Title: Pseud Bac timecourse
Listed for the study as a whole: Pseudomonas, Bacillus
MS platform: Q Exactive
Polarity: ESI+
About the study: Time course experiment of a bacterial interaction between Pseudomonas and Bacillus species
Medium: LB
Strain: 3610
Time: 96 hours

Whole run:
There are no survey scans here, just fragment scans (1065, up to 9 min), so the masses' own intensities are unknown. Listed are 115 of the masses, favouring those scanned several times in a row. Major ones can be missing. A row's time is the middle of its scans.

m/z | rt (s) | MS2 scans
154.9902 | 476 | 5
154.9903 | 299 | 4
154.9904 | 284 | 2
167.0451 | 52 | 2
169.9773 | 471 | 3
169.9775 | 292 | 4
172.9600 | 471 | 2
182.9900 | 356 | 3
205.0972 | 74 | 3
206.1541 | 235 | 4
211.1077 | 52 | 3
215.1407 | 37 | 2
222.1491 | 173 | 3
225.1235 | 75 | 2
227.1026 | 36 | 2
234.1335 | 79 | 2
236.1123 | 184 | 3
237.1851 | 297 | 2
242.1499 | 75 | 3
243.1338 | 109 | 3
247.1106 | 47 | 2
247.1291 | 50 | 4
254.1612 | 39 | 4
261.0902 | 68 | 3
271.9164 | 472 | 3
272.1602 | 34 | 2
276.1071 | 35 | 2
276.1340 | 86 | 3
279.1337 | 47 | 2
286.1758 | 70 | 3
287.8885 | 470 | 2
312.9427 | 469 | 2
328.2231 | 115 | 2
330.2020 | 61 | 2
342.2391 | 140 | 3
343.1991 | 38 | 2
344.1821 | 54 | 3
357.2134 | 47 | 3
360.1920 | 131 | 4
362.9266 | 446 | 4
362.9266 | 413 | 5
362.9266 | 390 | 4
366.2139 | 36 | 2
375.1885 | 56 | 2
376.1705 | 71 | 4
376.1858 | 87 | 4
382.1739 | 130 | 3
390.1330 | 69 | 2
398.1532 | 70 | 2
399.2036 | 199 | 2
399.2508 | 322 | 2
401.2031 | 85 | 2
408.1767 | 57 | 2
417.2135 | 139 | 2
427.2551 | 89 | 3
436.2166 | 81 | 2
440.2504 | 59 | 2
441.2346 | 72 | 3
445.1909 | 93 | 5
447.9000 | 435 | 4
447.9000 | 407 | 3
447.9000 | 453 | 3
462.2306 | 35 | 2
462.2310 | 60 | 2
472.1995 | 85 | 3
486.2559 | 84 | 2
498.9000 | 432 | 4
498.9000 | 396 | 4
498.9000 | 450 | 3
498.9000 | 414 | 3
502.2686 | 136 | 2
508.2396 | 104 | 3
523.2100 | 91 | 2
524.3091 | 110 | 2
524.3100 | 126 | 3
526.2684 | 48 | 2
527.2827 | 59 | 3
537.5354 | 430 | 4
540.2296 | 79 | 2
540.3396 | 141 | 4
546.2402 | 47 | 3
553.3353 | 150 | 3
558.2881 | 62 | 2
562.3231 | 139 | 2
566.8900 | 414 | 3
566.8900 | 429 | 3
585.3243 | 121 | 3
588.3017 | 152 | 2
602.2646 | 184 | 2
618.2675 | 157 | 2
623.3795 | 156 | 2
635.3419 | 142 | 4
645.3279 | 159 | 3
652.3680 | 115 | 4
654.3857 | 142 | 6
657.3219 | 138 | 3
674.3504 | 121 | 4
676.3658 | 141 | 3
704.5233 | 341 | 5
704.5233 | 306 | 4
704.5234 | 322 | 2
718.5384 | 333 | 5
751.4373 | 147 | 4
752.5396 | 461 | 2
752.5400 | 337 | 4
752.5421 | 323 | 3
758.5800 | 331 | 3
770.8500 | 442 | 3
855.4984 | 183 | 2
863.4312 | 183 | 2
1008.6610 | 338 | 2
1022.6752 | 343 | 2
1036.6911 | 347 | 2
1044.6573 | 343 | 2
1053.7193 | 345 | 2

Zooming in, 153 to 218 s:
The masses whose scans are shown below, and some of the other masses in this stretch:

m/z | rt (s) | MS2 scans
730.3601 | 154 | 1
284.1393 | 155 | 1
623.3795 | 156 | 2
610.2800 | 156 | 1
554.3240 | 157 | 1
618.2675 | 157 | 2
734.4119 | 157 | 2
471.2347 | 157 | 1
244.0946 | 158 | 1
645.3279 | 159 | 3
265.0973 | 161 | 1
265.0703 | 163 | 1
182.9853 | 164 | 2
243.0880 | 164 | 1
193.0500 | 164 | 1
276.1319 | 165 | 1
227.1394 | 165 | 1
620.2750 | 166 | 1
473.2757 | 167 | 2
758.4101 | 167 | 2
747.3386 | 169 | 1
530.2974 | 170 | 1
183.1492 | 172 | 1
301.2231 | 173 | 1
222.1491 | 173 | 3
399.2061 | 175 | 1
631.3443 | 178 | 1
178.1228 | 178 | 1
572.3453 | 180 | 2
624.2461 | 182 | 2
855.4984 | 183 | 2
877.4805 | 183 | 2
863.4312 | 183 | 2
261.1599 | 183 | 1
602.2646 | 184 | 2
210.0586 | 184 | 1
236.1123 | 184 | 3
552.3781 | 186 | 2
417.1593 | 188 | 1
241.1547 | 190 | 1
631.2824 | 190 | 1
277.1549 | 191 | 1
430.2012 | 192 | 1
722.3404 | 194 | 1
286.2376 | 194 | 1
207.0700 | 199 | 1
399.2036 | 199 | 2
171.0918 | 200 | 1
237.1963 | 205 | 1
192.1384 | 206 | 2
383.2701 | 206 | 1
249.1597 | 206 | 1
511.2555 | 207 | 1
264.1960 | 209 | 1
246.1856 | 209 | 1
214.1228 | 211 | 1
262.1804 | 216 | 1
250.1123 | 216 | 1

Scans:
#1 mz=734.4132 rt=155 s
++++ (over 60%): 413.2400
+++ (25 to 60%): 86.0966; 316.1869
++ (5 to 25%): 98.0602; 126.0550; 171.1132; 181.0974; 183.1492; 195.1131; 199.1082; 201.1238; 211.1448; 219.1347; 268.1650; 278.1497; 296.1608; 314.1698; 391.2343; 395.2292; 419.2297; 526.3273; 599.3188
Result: Small ions: 171.1132 C8H15N2O2+, 126.0550 C6H8NO2+, 98.0602 C5H8NO+, 86.0966 C5H12N+.

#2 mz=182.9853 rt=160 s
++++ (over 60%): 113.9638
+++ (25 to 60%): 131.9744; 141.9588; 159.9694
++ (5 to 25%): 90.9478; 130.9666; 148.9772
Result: Likely inorganic or metal-containing ion.

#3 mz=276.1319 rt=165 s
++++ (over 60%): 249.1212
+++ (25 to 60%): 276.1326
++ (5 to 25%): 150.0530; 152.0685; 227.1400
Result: Ion formula probably C12H19N3NaO3+. Class: Carboxylic acids and derivatives.
Annotated peaks: 150.0530: C6H9NNaO2+ | 152.0685: C6H11NNaO2+ | 227.1400: C11H19N2O3+ loss of CNNa | 249.1212: C11H18N2NaO3+ loss of HCN | 276.1326: precursor

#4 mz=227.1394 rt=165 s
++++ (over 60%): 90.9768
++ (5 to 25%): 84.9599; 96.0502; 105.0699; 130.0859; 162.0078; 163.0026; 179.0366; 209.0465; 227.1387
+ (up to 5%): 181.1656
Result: Small ions: 130.0859 C6H12NO2+, 105.0699 C8H9+.

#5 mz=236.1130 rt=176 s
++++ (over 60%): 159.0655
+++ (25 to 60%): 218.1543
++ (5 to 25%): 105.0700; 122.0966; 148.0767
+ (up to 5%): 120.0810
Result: [M+NH4]+ of C9H14O6, probably triacetin, CC(=O)OCC(COC(C)=O)OC(C)=O.
Structure candidates for C9H14O6 [M+NH4]+, most likely first: triacetin, CC(=O)OCC(COC(C)=O)OC(C)=O, p=0.78 | 1,1-diacetyloxypropan-2-yl acetate, CC(=O)OC(C)C(OC(C)=O)OC(C)=O, p=0.05 | [2-acetyloxy-2-(2-oxopropoxy)ethyl] acetate, CC(=O)COC(COC(C)=O)OC(C)=O, p=0.04 | other, p=0.13
Annotated peaks: 105.0700: C8H9+ | 159.0655: C7H11O4+ loss of C2H7NO2

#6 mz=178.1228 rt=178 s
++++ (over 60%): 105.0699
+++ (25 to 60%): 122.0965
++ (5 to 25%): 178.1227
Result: Ion C11H16NO+, likely [M+H]+ of C11H15NO; structure open.
Structure candidates for C11H15NO [M+H]+, most likely first: N-Phenethylpropionamide, CCC(=O)NCCc1ccccc1, p=0.31 | other, p=0.69
Annotated peaks: 105.0699: C8H9+ loss of C3H7NO | 122.0965: C8H12N+ loss of C3H4O | 178.1227: precursor

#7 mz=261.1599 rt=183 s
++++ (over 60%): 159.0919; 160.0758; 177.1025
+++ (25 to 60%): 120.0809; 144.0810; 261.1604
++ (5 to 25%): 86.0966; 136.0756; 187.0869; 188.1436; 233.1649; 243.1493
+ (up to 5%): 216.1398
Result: Ion C15H21N2O2+, likely [M+H]+ of C15H20N2O2; structure open. Class: Indoles and derivatives.
Structure candidates for C15H20N2O2 [M+H]+, most likely first: CC(C)CC(=O)NCCc1c[nH]c2ccc(O)cc12 (in silico), p=0.09 | CCC(C)C(=O)NCCc1c[nH]c2ccc(O)cc12 (in silico), p=0.06 | C5:0 Serotonin, CCCCC(=O)NCCc1c[nH]c2ccc(O)cc12 (in silico), p=0.03 | other, p=0.82
Annotated peaks: 86.0966: C5H12N+ | 120.0809: C8H10N+ | 136.0756: C8H10NO+ | 144.0810: C10H10N+ | 159.0919: C10H11N2+ | 160.0758: C10H10NO+ | 177.1025: C10H13N2O+ loss of C5H8O | 187.0869: C11H11N2O+ loss of C4H10O | 188.1436: C13H18N+ loss of C2H3NO2 | 233.1649: C14H21N2O+ loss of CO | 243.1493: C15H19N2O+ loss of H2O | 261.1604: precursor

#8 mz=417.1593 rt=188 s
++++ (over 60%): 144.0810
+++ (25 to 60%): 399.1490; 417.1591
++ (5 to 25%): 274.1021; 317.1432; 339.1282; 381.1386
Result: Ion C20H25N4O4S+, likely [M+H]+ of C20H24N4O4S; structure open.
Annotated peaks: 144.0810: C10H10N+ | 274.1021: C16H18O2S+• | 317.1432: C16H21N4OS+ | 339.1282: C18H19N4OS+ loss of C2H6O3 | 381.1386: C20H21N4O2S+ loss of 2 H2O | 399.1490: C20H23N4O3S+ loss of H2O | 417.1591: precursor

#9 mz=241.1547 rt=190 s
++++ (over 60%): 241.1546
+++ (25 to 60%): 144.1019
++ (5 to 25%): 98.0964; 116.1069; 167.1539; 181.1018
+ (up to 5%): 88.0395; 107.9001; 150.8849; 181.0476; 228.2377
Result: Ion formula C12H21N2O3+; adduct and structure open. Class: Carboxylic acids and derivatives.
Annotated peaks: 88.0395: C3H6NO2+ | 98.0964: C6H12N+ | 116.1069: C6H14NO+ | 144.1019: C7H14NO2+ loss of C5H7NO | 167.1539: C10H19N2+ loss of C2H2O3 | 241.1546: precursor

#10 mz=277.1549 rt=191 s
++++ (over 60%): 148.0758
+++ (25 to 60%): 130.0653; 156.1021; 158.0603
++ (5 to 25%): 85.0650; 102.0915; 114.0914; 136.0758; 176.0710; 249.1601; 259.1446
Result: Ion C15H21N2O3+, likely [M+H]+ of C15H20N2O3; structure open.
Annotated peaks: 85.0650: C5H9O+ | 102.0915: C5H12NO+ | 114.0914: C6H12NO+ | 130.0653: C9H8N+ | 136.0758: C8H10NO+ | 148.0758: C9H10NO+ | 156.1021: C8H14NO2+ | 158.0603: C10H8NO+ | 176.0710: C10H10NO2+ | 249.1601: C14H21N2O2+ loss of CO | 259.1446: C15H19N2O2+ loss of H2O

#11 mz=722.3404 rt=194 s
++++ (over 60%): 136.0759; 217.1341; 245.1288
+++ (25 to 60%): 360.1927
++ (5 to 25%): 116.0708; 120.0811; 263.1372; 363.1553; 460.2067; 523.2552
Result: Ion C37H48N5O10+, likely [M+H]+ of C37H47N5O10; structure open.
Annotated peaks: 116.0708: C5H10NO2+ | 120.0811: C8H10N+ | 136.0759: C8H10NO+ | 217.1341: C13H17N2O+ | 245.1288: C14H17N2O2+ | 360.1927: C19H26N3O4+ | 363.1553: C18H23N2O6+ | 460.2067: C23H30N3O7+

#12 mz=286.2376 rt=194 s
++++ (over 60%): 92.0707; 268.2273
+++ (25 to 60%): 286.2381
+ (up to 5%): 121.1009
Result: Ion C16H32NO3+, likely [M+H]+ of C16H31NO3; structure open.
Annotated peaks: 92.0707: C3H10NO2+ | 121.1009: C9H13+ | 268.2273: C16H30NO2+ loss of H2O | 286.2381: precursor

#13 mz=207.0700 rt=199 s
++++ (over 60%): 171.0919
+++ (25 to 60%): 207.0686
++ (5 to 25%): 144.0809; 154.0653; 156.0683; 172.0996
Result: Ion C11H12ClN2+, likely [M+H]+ of C11H11ClN2; structure open.
Annotated peaks: 144.0809: C10H10N+ loss of CH2ClN | 171.0919: C11H11N2+ loss of HCl | 172.0996: C11H12N2+• | 207.0686: precursor

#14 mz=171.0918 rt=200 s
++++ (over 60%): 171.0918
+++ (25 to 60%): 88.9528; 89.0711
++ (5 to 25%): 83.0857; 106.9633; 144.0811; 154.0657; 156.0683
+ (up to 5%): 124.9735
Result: Ion formula probably C11H11N2+. Possibly formed in the source.

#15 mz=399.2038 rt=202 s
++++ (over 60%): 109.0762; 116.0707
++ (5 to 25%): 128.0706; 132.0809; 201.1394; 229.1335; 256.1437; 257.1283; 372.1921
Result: Ion C21H27N4O4+, likely [M+H]+ of C21H26N4O4; structure open.
Structure candidates for C21H26N4O4 [M+H]+, most likely first: N#CCN1CCCC1C(=O)NC(Cc1ccccc1)C(=O)N1CCCC1C(=O)O (in silico), p=0.17 | other, p=0.83
Annotated peaks: 109.0762: C6H9N2+ | 116.0707: C5H10NO2+ | 128.0706: C6H10NO2+ | 132.0809: C9H10N+ | 201.1394: C13H17N2+ | 229.1335: C14H17N2O+ | 256.1437: C15H18N3O+ | 257.1283: C15H17N2O2+ | 372.1921: C20H26N3O4+ loss of HCN

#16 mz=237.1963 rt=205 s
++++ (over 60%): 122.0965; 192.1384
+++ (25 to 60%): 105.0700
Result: Ion C14H25N2O+, likely [M+H]+ of C14H24N2O; structure open.
Annotated peaks: 105.0700: C8H9+ | 122.0965: C8H12N+ | 192.1384: C12H18NO+ loss of C2H7N

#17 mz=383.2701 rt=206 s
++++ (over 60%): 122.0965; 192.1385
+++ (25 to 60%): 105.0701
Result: Ion formula C24H35N2O2+; adduct and structure open.
Annotated peaks: 105.0701: C8H9+ | 122.0965: C8H12N+ | 192.1385: C12H18NO+

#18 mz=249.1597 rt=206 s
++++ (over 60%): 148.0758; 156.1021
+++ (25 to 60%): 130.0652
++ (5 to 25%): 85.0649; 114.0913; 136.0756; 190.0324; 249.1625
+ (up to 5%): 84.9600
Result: Ion C14H21N2O2+, likely [M+H]+ of C14H20N2O2; structure open.
Annotated peaks: 85.0649: C5H9O+ | 114.0913: C6H12NO+ | 130.0652: C9H8N+ | 136.0756: C8H10NO+ | 148.0758: C9H10NO+ | 156.1021: C8H14NO2+ loss of C6H7N | 249.1625: precursor

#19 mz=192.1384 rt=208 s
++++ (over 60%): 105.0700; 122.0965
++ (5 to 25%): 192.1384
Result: Ion C12H18NO+, likely [M+H]+ of C12H17NO; structure open.
Annotated peaks: 105.0700: C8H9+ loss of C4H9NO | 122.0965: C8H12N+ loss of C4H6O | 192.1384: precursor

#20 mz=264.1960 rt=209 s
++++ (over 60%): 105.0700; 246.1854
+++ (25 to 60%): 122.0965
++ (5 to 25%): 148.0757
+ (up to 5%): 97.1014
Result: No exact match. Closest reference: 3-hydroxydecanoyl phenethylamine, CCCCCCCC(O)CC(=O)NCCc1ccccc1 ([M+H]+ 292.2271), shifted by -28.0313 (-C2H4). So [M+H]+ of C16H25NO2. Likely change: C2H4 fewer (chain two carbons shorter).
Annotated peaks: 105.0700: C8H9+ | 122.0965: C8H12N+ | 148.0757: C9H10NO+ | 246.1854: C16H24NO+ loss of H2O

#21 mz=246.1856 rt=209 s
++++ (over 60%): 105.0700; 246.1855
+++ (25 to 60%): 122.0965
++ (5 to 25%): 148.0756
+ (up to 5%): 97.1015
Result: Appears at about the same time as scan 20, and together they fit one molecule, C16H25NO2, as [M+H]+ there and [M+H-H2O]+ here. The ion is then C16H24NO+.
Annotated peaks: 97.1015: C7H13+ | 105.0700: C8H9+ | 122.0965: C8H12N+ | 148.0756: C9H10NO+ loss of C7H14 | 246.1855: precursor

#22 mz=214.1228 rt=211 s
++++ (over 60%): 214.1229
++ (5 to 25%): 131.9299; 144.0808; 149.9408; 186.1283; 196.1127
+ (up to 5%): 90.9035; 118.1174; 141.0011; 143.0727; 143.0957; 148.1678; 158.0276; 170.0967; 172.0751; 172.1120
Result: Ion formula C14H16NO+; adduct and structure open.
Annotated peaks: 143.0727: C10H9N+• | 144.0808: C10H10N+ loss of C4H6O | 170.0967: C12H12N+ loss of C2H4O | 172.0751: C11H10NO+ loss of C3H6 | 172.1120: C12H14N+ loss of C2H2O | 186.1283: C13H16N+ loss of CO | 196.1127: C14H14N+ loss of H2O | 214.1229: precursor

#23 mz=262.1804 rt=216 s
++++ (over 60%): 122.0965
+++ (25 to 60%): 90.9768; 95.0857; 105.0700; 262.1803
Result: Ion C16H24NO2+, likely [M+H]+ of C16H23NO2; structure open.
Annotated peaks: 95.0857: C7H11+ | 105.0700: C8H9+ | 122.0965: C8H12N+ | 262.1803: precursor

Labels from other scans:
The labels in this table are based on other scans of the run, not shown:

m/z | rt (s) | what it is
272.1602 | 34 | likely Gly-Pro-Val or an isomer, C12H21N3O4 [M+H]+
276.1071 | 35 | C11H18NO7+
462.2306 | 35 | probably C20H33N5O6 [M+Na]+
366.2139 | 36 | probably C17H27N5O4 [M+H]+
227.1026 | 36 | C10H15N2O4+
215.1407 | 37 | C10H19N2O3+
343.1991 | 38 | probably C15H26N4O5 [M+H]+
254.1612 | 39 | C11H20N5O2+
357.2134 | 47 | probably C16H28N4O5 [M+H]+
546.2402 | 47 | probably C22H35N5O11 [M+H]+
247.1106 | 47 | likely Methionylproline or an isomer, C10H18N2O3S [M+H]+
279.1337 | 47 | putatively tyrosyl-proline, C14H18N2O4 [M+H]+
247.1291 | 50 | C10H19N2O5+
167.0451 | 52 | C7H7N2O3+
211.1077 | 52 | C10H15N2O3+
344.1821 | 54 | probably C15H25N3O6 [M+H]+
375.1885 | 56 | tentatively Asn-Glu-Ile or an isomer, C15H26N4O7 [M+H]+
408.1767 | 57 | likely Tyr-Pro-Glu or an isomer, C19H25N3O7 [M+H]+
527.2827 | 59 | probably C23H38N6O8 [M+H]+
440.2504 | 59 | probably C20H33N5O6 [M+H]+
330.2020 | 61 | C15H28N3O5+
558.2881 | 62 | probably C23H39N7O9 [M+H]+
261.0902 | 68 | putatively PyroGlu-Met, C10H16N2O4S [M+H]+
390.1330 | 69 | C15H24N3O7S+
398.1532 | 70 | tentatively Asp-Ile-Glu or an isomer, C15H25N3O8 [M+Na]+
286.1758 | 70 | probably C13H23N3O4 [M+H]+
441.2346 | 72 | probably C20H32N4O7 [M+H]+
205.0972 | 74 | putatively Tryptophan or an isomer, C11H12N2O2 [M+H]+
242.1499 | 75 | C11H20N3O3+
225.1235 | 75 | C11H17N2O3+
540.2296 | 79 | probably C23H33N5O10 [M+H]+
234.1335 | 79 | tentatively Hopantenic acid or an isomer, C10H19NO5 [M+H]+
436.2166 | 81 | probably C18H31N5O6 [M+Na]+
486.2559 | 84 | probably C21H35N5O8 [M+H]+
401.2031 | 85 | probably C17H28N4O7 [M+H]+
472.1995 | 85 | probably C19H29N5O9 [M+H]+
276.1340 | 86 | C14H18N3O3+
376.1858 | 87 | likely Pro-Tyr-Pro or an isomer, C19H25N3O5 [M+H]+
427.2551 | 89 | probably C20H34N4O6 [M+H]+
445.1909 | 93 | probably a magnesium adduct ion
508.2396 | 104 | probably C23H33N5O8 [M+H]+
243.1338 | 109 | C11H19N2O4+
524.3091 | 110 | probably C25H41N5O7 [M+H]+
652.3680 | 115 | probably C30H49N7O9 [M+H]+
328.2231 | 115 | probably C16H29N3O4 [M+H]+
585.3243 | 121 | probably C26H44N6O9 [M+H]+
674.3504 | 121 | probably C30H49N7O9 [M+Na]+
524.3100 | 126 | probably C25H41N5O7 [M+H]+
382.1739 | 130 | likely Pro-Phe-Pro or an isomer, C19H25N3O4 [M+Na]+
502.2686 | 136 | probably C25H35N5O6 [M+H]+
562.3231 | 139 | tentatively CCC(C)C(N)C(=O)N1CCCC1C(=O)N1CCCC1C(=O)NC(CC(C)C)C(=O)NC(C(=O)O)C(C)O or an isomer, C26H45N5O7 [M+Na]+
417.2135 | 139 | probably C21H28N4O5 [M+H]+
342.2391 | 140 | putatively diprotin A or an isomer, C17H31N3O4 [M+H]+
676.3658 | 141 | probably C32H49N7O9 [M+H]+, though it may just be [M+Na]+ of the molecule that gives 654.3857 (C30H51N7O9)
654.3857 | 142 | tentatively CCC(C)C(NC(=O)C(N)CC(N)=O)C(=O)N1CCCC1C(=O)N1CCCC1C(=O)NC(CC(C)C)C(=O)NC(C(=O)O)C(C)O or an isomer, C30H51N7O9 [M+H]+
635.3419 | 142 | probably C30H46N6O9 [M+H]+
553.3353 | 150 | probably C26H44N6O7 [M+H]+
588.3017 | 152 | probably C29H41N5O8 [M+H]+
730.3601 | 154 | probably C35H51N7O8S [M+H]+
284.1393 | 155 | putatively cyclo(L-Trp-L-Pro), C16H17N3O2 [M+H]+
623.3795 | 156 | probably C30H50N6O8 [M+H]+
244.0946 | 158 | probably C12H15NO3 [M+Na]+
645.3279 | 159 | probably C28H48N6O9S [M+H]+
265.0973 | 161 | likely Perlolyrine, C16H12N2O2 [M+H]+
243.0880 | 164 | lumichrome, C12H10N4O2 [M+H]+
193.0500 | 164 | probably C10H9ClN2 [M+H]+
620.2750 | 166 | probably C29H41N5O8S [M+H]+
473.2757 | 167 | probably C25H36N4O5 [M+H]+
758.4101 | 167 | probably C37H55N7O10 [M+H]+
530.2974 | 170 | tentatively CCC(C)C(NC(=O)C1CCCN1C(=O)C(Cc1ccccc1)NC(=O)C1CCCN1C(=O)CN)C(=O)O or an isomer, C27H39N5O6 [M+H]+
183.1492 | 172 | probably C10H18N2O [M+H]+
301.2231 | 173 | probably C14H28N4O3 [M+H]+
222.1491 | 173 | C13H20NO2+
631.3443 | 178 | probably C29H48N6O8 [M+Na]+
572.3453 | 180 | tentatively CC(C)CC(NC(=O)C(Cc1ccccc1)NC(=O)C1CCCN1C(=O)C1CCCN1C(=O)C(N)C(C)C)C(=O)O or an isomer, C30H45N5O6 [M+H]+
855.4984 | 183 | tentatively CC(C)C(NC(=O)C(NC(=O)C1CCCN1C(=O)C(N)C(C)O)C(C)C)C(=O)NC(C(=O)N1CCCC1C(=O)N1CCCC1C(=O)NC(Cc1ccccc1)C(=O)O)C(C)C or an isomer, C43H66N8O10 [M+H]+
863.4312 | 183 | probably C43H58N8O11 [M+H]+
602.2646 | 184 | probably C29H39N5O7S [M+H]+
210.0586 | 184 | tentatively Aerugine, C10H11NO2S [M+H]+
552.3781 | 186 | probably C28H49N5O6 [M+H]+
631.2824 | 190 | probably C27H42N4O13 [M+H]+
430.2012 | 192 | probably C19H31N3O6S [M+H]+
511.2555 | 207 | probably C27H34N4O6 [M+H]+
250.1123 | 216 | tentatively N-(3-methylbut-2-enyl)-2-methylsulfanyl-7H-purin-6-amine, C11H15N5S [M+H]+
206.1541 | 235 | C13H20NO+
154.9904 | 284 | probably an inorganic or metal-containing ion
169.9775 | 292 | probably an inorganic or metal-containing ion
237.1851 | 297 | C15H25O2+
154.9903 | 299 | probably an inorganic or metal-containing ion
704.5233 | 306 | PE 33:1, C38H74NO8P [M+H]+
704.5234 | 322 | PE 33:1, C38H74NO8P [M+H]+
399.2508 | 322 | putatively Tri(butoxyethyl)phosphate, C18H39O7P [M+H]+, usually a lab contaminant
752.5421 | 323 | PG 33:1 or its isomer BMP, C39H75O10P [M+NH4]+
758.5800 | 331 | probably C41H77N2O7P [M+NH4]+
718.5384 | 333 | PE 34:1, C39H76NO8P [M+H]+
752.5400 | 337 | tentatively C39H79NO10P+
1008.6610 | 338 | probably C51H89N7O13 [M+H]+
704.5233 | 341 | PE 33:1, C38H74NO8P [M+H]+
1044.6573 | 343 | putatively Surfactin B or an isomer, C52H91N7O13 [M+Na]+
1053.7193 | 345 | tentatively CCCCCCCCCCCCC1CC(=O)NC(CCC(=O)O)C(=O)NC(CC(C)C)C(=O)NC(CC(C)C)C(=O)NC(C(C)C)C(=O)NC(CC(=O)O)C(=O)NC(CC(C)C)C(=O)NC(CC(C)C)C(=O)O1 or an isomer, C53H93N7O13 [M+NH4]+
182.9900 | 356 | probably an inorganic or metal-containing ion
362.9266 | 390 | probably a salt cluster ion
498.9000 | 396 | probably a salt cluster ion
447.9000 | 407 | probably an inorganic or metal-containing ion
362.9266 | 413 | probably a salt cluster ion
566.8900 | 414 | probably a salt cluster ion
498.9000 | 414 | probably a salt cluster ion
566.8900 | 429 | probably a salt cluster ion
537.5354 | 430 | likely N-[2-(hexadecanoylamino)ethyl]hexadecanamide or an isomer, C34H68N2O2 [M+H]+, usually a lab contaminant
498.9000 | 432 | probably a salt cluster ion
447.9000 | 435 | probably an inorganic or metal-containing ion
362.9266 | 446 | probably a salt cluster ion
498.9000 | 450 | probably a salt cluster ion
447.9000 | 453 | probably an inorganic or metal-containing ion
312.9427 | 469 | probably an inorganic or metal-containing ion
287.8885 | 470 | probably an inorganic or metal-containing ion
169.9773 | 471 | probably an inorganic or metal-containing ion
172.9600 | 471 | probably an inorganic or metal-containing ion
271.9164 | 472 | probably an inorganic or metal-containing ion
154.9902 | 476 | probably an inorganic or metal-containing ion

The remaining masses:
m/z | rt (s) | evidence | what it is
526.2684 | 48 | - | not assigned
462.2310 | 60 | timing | probably [M+Na]+ of the molecule that gives 440.2504 (C20H33N5O6)
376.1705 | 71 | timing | probably [M+H]+ of the molecule that gives 398.1532 (tentatively Asp-Ile-Glu or an isomer)
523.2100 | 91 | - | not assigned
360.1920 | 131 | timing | probably [M+H]+ of the molecule that gives 382.1739 (likely Pro-Phe-Pro or an isomer)
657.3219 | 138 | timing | probably [M+Na]+ of the molecule that gives 635.3419 (C30H46N6O9)
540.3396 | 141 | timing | probably [M+H]+ of the molecule that gives 562.3231 (C26H45N5O7)
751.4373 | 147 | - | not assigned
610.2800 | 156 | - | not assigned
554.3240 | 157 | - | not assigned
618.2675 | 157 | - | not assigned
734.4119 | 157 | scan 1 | not assigned
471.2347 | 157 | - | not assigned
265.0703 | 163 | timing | probably [M+Na]+ of the molecule that gives 243.0880 (lumichrome)
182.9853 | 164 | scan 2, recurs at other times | probably an inorganic or metal-containing ion (perhaps background, or a peak's tail)
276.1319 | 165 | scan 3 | tentatively C12H19N3NaO3+
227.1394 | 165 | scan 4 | not assigned
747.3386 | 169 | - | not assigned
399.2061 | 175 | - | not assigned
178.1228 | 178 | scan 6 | probably C11H15NO [M+H]+
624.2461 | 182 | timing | probably [M+Na]+ of the molecule that gives 602.2646 (C29H39N5O7S)
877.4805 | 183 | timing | probably [M+Na]+ of the molecule that gives 855.4984 (C43H66N8O10)
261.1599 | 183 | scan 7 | probably C15H20N2O2 [M+H]+
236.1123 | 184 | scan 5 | likely triacetin, C9H14O6 [M+NH4]+
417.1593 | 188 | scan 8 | probably C20H24N4O4S [M+H]+
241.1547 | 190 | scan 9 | C12H21N2O3+
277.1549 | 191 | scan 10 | probably C15H20N2O3 [M+H]+
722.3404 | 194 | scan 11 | probably C37H47N5O10 [M+H]+
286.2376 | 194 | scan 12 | probably C16H31NO3 [M+H]+
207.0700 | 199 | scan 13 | probably C11H11ClN2 [M+H]+
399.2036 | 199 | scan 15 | probably C21H26N4O4 [M+H]+
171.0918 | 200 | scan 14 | tentatively C11H11N2+
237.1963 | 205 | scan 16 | probably C14H24N2O [M+H]+
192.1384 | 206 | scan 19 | probably C12H17NO [M+H]+
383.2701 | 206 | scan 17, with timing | probably [2M+H]+ of the molecule that gives 192.1384 (C12H17NO)
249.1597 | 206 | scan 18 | probably C14H20N2O2 [M+H]+
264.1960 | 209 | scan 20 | probably C16H25NO2 [M+H]+
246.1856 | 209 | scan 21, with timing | probably [M+H-H2O]+ of the molecule that gives 264.1960 (C16H25NO2)
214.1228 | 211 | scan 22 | C14H16NO+
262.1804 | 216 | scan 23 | probably C16H23NO2 [M+H]+
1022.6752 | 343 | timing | probably [M+H]+ of the molecule that gives 1044.6573 (putatively Surfactin B or an isomer)
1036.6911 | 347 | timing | probably [M+H]+ of the molecule that gives 1053.7193 (C53H93N7O13)
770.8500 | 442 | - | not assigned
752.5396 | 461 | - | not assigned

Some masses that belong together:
- At 59 s, 2 masses probably come from one molecule, C20H33N5O6: 440.2504 [M+H]+ and 462.2310 [M+Na]+.
- At 70 s, 2 masses probably come from one molecule, tentatively Asp-Ile-Glu or an isomer (C15H25N3O8): 398.1532 [M+Na]+ and 376.1705 [M+H]+.
- At 130 s, 2 masses probably come from one molecule, likely Pro-Phe-Pro or an isomer (C19H25N3O4): 382.1739 [M+Na]+ and 360.1920 [M+H]+.
- At 139 s, 2 masses probably come from one molecule, tentatively CCC(C)C(N)C(=O)N1CCCC1C(=O)N1CCCC1C(=O)NC(CC(C)C)C(=O)NC(C(=O)O)C(C)O or an isomer (C26H45N5O7): 562.3231 [M+Na]+ and 540.3396 [M+H]+.
- At 142 s, 2 masses probably come from one molecule, C30H46N6O9: 635.3419 [M+H]+ and 657.3219 [M+Na]+.
- At 164 s, 2 masses probably come from one molecule, lumichrome (C12H10N4O2): 243.0880 [M+H]+ and 265.0703 [M+Na]+.
- At 183 s, 2 masses probably come from one molecule, tentatively CC(C)C(NC(=O)C(NC(=O)C1CCCN1C(=O)C(N)C(C)O)C(C)C)C(=O)NC(C(=O)N1CCCC1C(=O)N1CCCC1C(=O)NC(Cc1ccccc1)C(=O)O)C(C)C or an isomer (C43H66N8O10): 855.4984 [M+H]+ and 877.4805 [M+Na]+.
- At 184 s, 2 masses probably come from one molecule, C29H39N5O7S: 602.2646 [M+H]+ and 624.2461 [M+Na]+.
- At 206 s, 2 masses probably come from one molecule, C12H17NO: 192.1384 [M+H]+ and 383.2701 [2M+H]+.
- At 209 s, 2 masses probably come from one molecule, C16H25NO2: 264.1960 [M+H]+ and 246.1856 [M+H-H2O]+.
- At 343 s, 2 masses probably come from one molecule, putatively Surfactin B or an isomer (C52H91N7O13): 1044.6573 [M+Na]+ and 1022.6752 [M+H]+.
- At 345 s, 2 masses probably come from one molecule, tentatively CCCCCCCCCCCCC1CC(=O)NC(CCC(=O)O)C(=O)NC(CC(C)C)C(=O)NC(CC(C)C)C(=O)NC(C(C)C)C(=O)NC(CC(=O)O)C(=O)NC(CC(C)C)C(=O)NC(CC(C)C)C(=O)O1 or an isomer (C53H93N7O13): 1053.7193 [M+NH4]+ and 1036.6911 [M+H]+.